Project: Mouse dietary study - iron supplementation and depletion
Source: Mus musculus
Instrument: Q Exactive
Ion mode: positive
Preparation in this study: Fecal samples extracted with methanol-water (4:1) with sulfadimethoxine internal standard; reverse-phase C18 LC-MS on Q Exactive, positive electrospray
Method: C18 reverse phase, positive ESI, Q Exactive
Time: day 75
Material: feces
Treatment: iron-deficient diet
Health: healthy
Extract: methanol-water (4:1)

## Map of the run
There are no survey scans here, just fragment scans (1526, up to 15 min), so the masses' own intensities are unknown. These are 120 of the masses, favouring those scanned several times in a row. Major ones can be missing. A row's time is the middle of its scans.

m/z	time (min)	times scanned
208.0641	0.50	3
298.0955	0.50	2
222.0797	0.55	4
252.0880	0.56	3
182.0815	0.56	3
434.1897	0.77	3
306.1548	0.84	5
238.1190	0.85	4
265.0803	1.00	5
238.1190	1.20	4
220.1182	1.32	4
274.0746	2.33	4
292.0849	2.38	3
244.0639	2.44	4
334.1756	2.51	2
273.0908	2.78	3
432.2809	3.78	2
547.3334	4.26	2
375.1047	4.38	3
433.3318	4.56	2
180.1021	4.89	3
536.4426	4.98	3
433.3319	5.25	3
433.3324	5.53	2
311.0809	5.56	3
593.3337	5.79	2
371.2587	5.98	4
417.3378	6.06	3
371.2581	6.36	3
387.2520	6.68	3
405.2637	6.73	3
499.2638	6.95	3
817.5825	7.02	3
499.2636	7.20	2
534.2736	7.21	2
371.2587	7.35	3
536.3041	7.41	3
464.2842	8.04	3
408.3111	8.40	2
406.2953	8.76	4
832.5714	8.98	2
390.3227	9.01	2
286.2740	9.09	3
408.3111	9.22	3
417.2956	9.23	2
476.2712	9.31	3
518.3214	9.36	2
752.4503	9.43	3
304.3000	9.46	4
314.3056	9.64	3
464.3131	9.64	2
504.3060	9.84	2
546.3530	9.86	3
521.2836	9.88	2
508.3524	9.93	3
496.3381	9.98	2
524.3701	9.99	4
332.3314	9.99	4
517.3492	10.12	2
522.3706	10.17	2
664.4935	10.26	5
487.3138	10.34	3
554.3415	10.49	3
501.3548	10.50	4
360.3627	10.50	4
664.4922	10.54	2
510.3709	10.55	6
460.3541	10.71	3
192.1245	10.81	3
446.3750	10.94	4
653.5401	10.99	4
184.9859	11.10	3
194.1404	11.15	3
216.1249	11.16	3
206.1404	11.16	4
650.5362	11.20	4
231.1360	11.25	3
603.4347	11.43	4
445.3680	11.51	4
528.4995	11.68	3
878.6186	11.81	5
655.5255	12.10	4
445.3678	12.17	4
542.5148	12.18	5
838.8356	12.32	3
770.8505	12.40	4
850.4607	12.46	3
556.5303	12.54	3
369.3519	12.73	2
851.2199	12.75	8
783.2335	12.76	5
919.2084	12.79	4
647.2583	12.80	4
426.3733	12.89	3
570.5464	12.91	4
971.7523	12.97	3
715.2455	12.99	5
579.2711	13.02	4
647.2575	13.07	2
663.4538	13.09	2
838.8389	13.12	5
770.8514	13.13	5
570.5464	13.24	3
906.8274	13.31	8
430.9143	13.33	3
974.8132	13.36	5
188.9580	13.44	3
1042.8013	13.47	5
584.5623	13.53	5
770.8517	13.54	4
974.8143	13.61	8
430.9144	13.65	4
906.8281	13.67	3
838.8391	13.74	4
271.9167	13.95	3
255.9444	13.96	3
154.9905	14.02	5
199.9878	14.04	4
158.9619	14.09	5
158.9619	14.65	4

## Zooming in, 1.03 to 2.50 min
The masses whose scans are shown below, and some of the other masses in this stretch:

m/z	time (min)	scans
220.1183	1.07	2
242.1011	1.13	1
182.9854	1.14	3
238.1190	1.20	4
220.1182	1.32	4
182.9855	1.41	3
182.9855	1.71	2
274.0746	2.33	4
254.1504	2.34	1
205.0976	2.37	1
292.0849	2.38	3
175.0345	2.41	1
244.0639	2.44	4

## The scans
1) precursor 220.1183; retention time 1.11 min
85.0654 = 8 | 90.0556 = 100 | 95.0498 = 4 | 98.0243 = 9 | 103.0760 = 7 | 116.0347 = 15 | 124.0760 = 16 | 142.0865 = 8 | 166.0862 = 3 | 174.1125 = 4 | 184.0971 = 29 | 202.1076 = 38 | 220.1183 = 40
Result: C9H17NO5, seen as [M+H]+. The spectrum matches pantothenic acid, C(O)(C(=O)NCCC(=O)O)C(C)(C)CO (MSI level 2).
Peak formulas, by exact mass:
- 220.1183 C9H18NO5+ (precursor)
- 202.1076 C9H16NO4+ (H2O lost)
- 184.0971 C9H14NO3+ (2 H2O lost)
- 174.1125 C8H16NO3+ (CH2O2 lost)
- 166.0862 C9H12NO2+ (3 H2O lost)
- 142.0865 C7H12NO2+ (C2H6O3 lost)
- 124.0760 C7H10NO+
- 116.0347 C4H6NO3+ from *C(=O)NCCC(=O)O
- 103.0760 C5H11O2+ from *C(O)C(C)(C)CO
- 98.0243 C4H4NO2+
- 95.0498 C6H7O+
- 90.0556 C3H8NO2+
- 85.0654 C5H9O+

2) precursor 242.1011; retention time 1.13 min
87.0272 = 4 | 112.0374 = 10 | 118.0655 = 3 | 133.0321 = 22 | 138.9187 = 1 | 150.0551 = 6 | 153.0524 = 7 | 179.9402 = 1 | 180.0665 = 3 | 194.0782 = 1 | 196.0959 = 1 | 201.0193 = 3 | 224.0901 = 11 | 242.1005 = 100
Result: Appears at about the same time as scan 1, and the two masses fit one molecule, C9H17NO5, as [M+H]+ there and [M+Na]+ here. The ion is then C9H17NNaO5+.
Peak formulas, by exact mass:
- 242.1005 C9H17NNaO5+ (precursor)
- 224.0901 C9H15NNaO4+ (H2O lost)
- 196.0959 C8H15NNaO3+ (CH2O2 lost)
- 153.0524 C6H10NaO3+ (C3H7NO2 lost)
- 150.0551 C8H8NO2+
- 118.0655 C8H8N+
- 112.0374 C3H7NNaO2+

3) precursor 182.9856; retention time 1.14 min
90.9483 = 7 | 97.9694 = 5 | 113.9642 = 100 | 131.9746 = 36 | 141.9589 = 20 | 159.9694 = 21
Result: Likely inorganic or metal-containing ion. (p = 0.80)

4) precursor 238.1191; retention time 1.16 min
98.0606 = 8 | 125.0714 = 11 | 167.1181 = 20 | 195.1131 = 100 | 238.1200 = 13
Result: Ranked ion formulas (unconfirmed): C11H16N3O3+ 0.88. If right, neutral C11H15N3O3, [M+H]+. Assuming C11H16N3O3+: assigned ions: 195.1131 C10H15N2O2+, 167.1181 C9H15N2O+, 125.0714 C6H9N2O+, 98.0606 C5H8NO+. Neutral losses: HNCO to 195.1131.

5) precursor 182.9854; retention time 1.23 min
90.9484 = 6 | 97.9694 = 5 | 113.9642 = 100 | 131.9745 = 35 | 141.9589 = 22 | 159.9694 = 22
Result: Likely inorganic or metal-containing ion. (p = 0.80)

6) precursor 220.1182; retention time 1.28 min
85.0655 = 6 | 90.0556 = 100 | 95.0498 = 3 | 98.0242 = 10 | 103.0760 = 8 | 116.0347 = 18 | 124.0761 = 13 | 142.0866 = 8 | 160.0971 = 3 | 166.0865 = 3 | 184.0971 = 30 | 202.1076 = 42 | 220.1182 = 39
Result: [M+H]+, C9H17NO5, C(CNC(=O)C(O)C(C)(C)CO)C(=O)O, pantothenic acid [level 2].
Peak formulas, by exact mass:
- 220.1182 C9H18NO5+ (precursor)
- 202.1076 C9H16NO4+ (H2O lost)
- 184.0971 C9H14NO3+ (2 H2O lost)
- 166.0865 C9H12NO2+ (3 H2O lost)
- 160.0971 C7H14NO3+ from *CNC(=O)C(O)C(C)(C)CO
- 142.0866 C7H12NO2+ (C2H6O3 lost)
- 124.0761 C7H10NO+
- 116.0347 C4H6NO3+ from *C(=O)NCCC(=O)O
- 103.0760 C5H11O2+ from *C(O)C(C)(C)CO
- 98.0242 C4H4NO2+
- 95.0498 C6H7O+
- 90.0556 C3H8NO2+
- 85.0655 C5H9O+

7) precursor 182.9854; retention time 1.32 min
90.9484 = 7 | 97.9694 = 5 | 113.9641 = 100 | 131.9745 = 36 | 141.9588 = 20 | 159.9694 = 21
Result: Likely inorganic or metal-containing ion. (p = 0.80)

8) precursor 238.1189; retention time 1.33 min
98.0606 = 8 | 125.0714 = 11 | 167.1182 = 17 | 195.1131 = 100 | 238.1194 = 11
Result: Level 4: C11H15N3O3 | [M+H]+.
Peak formulas, by exact mass:
- 238.1194 C11H16N3O3+ (precursor)
- 195.1131 C10H15N2O2+ (HNCO lost)
- 167.1182 C9H15N2O+ (C2HNO2 lost)
- 125.0714 C6H9N2O+
- 98.0606 C5H8NO+

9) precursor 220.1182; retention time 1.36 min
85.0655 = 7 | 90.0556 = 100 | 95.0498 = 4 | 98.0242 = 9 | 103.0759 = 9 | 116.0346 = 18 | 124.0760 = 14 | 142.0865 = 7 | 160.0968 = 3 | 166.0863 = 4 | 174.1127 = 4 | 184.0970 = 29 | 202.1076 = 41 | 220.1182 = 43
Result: [M+H]+ of pantothenic acid (C9H17NO5); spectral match. CC(C)(CO)C(O)C(=O)NCCC(=O)O Isomers are not excluded.
Peak formulas, by exact mass:
- 220.1182 C9H18NO5+ (precursor)
- 202.1076 C9H16NO4+ (H2O lost)
- 184.0970 C9H14NO3+ (2 H2O lost)
- 174.1127 C8H16NO3+ (CH2O2 lost)
- 166.0863 C9H12NO2+ (3 H2O lost)
- 160.0968 C7H14NO3+ from *CNC(=O)C(O)C(C)(C)CO
- 142.0865 C7H12NO2+ (C2H6O3 lost)
- 124.0760 C7H10NO+
- 116.0346 C4H6NO3+ from *C(=O)NCCC(=O)O
- 103.0759 C5H11O2+ from *C(O)C(C)(C)CO
- 98.0242 C4H4NO2+
- 95.0498 C6H7O+
- 90.0556 C3H8NO2+
- 85.0655 C5H9O+

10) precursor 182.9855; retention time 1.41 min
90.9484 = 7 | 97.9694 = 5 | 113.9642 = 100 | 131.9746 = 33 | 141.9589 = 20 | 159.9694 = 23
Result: Likely inorganic or metal-containing ion. (p = 0.80)

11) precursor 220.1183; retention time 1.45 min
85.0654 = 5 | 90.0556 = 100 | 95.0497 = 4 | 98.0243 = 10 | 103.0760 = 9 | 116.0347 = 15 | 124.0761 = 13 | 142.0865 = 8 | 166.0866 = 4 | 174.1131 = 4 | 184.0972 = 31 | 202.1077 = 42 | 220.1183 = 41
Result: Level 2: pantothenic acid | C9H17NO5 | [M+H]+ | OC(=O)CCNC(=O)C(O)C(C)(C)CO.
Peak formulas, by exact mass:
- 220.1183 C9H18NO5+ (precursor)
- 202.1077 C9H16NO4+ (H2O lost)
- 184.0972 C9H14NO3+ (2 H2O lost)
- 174.1131 C8H16NO3+ (CH2O2 lost)
- 166.0866 C9H12NO2+ (3 H2O lost)
- 142.0865 C7H12NO2+ (C2H6O3 lost)
- 124.0761 C7H10NO+
- 116.0347 C4H6NO3+ from *C(=O)NCCC(=O)O
- 103.0760 C5H11O2+ from *C(O)C(C)(C)CO
- 98.0243 C4H4NO2+
- 95.0497 C6H7O+
- 90.0556 C3H8NO2+
- 85.0654 C5H9O+

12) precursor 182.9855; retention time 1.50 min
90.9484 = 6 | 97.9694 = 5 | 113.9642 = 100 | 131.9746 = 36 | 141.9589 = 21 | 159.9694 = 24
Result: Likely inorganic or metal-containing ion. (p = 0.80)

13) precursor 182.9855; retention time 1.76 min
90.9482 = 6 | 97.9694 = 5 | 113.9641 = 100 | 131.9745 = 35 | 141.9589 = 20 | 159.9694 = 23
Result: Likely inorganic or metal-containing ion. (p = 0.80)

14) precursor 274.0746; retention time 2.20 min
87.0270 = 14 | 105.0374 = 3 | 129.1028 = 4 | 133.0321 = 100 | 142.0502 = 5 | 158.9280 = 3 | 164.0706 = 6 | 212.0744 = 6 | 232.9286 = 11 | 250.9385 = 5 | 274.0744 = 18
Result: Best ion formula, uncertain: C11H16NO5S+. (p = 0.77). Likely class: Carboxylic acids and derivatives.
Peak formulas, by exact mass:
- 274.0744 C11H16NO5S+ (precursor)
- 212.0744 C10H14NO2S+ (CH2O3 lost)
- 164.0706 C9H10NO2+
- 142.0502 C6H8NO3+
- 133.0321 C5H9O2S+
- 87.0270 C4H7S+

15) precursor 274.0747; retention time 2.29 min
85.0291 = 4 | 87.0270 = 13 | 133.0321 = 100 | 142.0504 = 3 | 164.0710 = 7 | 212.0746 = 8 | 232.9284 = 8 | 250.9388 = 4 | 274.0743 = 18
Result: Best ion formula, uncertain: C11H16NO5S+. (p = 0.77).
Peak formulas, by exact mass:
- 274.0743 C11H16NO5S+ (precursor)
- 212.0746 C10H14NO2S+ (CH2O3 lost)
- 164.0710 C9H10NO2+
- 133.0321 C5H9O2S+
- 87.0270 C4H7S+

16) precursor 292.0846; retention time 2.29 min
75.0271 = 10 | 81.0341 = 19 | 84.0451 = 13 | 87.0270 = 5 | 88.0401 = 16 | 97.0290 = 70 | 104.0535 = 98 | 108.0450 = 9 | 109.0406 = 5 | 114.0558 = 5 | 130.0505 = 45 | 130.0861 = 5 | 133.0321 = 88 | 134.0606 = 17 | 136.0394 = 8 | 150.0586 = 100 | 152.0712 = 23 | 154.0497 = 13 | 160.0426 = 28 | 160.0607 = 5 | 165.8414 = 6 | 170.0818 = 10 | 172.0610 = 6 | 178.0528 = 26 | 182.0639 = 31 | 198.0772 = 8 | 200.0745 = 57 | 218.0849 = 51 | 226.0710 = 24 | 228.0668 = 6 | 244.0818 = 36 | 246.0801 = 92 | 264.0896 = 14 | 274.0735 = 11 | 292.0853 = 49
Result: Likely formula C11H17NO6S ([M+H]+, ion C11H18NO6S+). (p = 0.86).
Peak formulas, by exact mass:
- 292.0853 C11H18NO6S+ (precursor)
- 246.0801 C10H16NO4S+ (CH2O2 lost)
- 244.0818 C10H14NO6+ (CH4S lost)
- 226.0710 C10H12NO5+
- 218.0849 C9H16NO3S+ (C2H2O3 lost)
- 200.0745 C9H14NO2S+ (C2H4O4 lost)
- 198.0772 C9H12NO4+ (C2H6O2S lost)
- 182.0639 C9H12NOS+
- 178.0528 C6H12NO3S+
- 172.0610 C7H10NO4+
- 170.0818 C8H12NO3+
- 160.0607 C6H10NO4+
- 160.0426 C6H10NO2S+
- 154.0497 C7H8NO3+
- 152.0712 C8H10NO2+
- 150.0586 C5H12NO2S+
- 136.0394 C7H6NO2+
- 134.0606 C8H8NO+
- 133.0321 C5H9O2S+
- 130.0861 C6H12NO2+
- 130.0505 C5H8NO3+
- 114.0558 C5H8NO2+
- 108.0450 C6H6NO+
- 104.0535 C4H10NS+
- 97.0290 C5H5O2+
- 88.0401 C3H6NO2+
- 87.0270 C4H7S+
- 84.0451 C4H6NO+
- 81.0341 C5H5O+
- 75.0271 C3H7S+
Possible structures for C11H17NO6S [M+H]+ (probability):
- CSCCC(NC(=O)C(=O)CCCC(=O)O)C(=O)O (in silico) 0.10
- CSCCC(NC(=O)CCCC(=O)C(=O)O)C(=O)O (in silico) 0.08
- none of these 0.82

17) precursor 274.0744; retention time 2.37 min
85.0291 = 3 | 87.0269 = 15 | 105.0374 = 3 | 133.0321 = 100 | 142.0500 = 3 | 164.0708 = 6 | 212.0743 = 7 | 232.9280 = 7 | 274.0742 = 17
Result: Best ion formula, uncertain: C11H16NO5S+. (p = 0.77).
Peak formulas, by exact mass:
- 274.0742 C11H16NO5S+ (precursor)
- 212.0743 C10H14NO2S+ (CH2O3 lost)
- 164.0708 C9H10NO2+
- 133.0321 C5H9O2S+
- 87.0269 C4H7S+

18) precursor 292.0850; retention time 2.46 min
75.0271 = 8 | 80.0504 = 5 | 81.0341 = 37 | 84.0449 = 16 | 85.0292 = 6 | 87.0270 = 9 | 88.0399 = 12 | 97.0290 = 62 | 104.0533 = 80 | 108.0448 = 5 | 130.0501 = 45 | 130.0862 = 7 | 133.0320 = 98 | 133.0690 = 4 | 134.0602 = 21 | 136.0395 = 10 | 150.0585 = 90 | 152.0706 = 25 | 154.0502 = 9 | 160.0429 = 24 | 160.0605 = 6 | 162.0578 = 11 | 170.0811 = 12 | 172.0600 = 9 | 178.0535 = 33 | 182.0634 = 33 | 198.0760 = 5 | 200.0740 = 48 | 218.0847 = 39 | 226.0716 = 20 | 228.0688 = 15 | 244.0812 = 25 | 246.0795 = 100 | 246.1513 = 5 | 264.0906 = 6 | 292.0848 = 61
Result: Likely formula C11H17NO6S ([M+H]+, ion C11H18NO6S+). (p = 0.86).
Peak formulas, by exact mass:
- 292.0848 C11H18NO6S+ (precursor)
- 264.0906 C10H18NO5S+ (CO lost)
- 246.0795 C10H16NO4S+ (CH2O2 lost)
- 228.0688 C10H14NO3S+ (CH2O2 + H2O lost)
- 226.0716 C10H12NO5+
- 218.0847 C9H16NO3S+ (C2H2O3 lost)
- 200.0740 C9H14NO2S+ (C2H4O4 lost)
- 198.0760 C9H12NO4+ (C2H6O2S lost)
- 182.0634 C9H12NOS+
- 178.0535 C6H12NO3S+
- 172.0600 C7H10NO4+
- 170.0811 C8H12NO3+
- 160.0605 C6H10NO4+
- 160.0429 C6H10NO2S+
- 154.0502 C7H8NO3+
- 152.0706 C8H10NO2+
- 150.0585 C5H12NO2S+
- 136.0395 C7H6NO2+
- 134.0602 C8H8NO+
- 133.0690 C6H13OS+
- 133.0320 C5H9O2S+
- 130.0862 C6H12NO2+
- 130.0501 C5H8NO3+
- 108.0448 C6H6NO+
- 104.0533 C4H10NS+
- 97.0290 C5H5O2+
- 88.0399 C3H6NO2+
- 87.0270 C4H7S+
- 85.0292 C4H5O2+
- 84.0449 C4H6NO+
- 81.0341 C5H5O+
- 80.0504 C5H6N+
- 75.0271 C3H7S+
Possible structures for C11H17NO6S [M+H]+ (probability):
- CSCCC(NC(=O)C(=O)CCCC(=O)O)C(=O)O (in silico) 0.10
- CSCCC(NC(=O)CCCC(=O)C(=O)O)C(=O)O (in silico) 0.08
- none of these 0.82

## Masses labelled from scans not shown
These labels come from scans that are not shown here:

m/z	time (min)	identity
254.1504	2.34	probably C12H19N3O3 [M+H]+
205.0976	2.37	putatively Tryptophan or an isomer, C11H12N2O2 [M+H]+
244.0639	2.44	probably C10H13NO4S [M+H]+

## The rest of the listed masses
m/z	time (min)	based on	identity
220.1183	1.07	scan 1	putatively pantothenic acid, C9H17NO5 [M+H]+
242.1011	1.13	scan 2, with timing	probably [M+Na]+ of the molecule that gives 220.1183 (putatively pantothenic acid)
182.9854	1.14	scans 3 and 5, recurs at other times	probably an inorganic or metal-containing ion (perhaps background, or a peak's tail)
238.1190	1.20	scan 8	probably C11H15N3O3 [M+H]+
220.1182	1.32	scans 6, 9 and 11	putatively pantothenic acid, C9H17NO5 [M+H]+
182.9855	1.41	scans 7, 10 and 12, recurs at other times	probably an inorganic or metal-containing ion (perhaps background, or a peak's tail)
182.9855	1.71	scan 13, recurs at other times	probably an inorganic or metal-containing ion (perhaps background, or a peak's tail)
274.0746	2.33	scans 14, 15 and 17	tentatively C11H16NO5S+
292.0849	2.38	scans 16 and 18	probably C11H17NO6S [M+H]+
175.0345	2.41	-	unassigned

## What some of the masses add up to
- At 1.07 min, 2 masses probably come from one molecule, putatively pantothenic acid (C9H17NO5): 220.1183 [M+H]+ and 242.1011 [M+Na]+.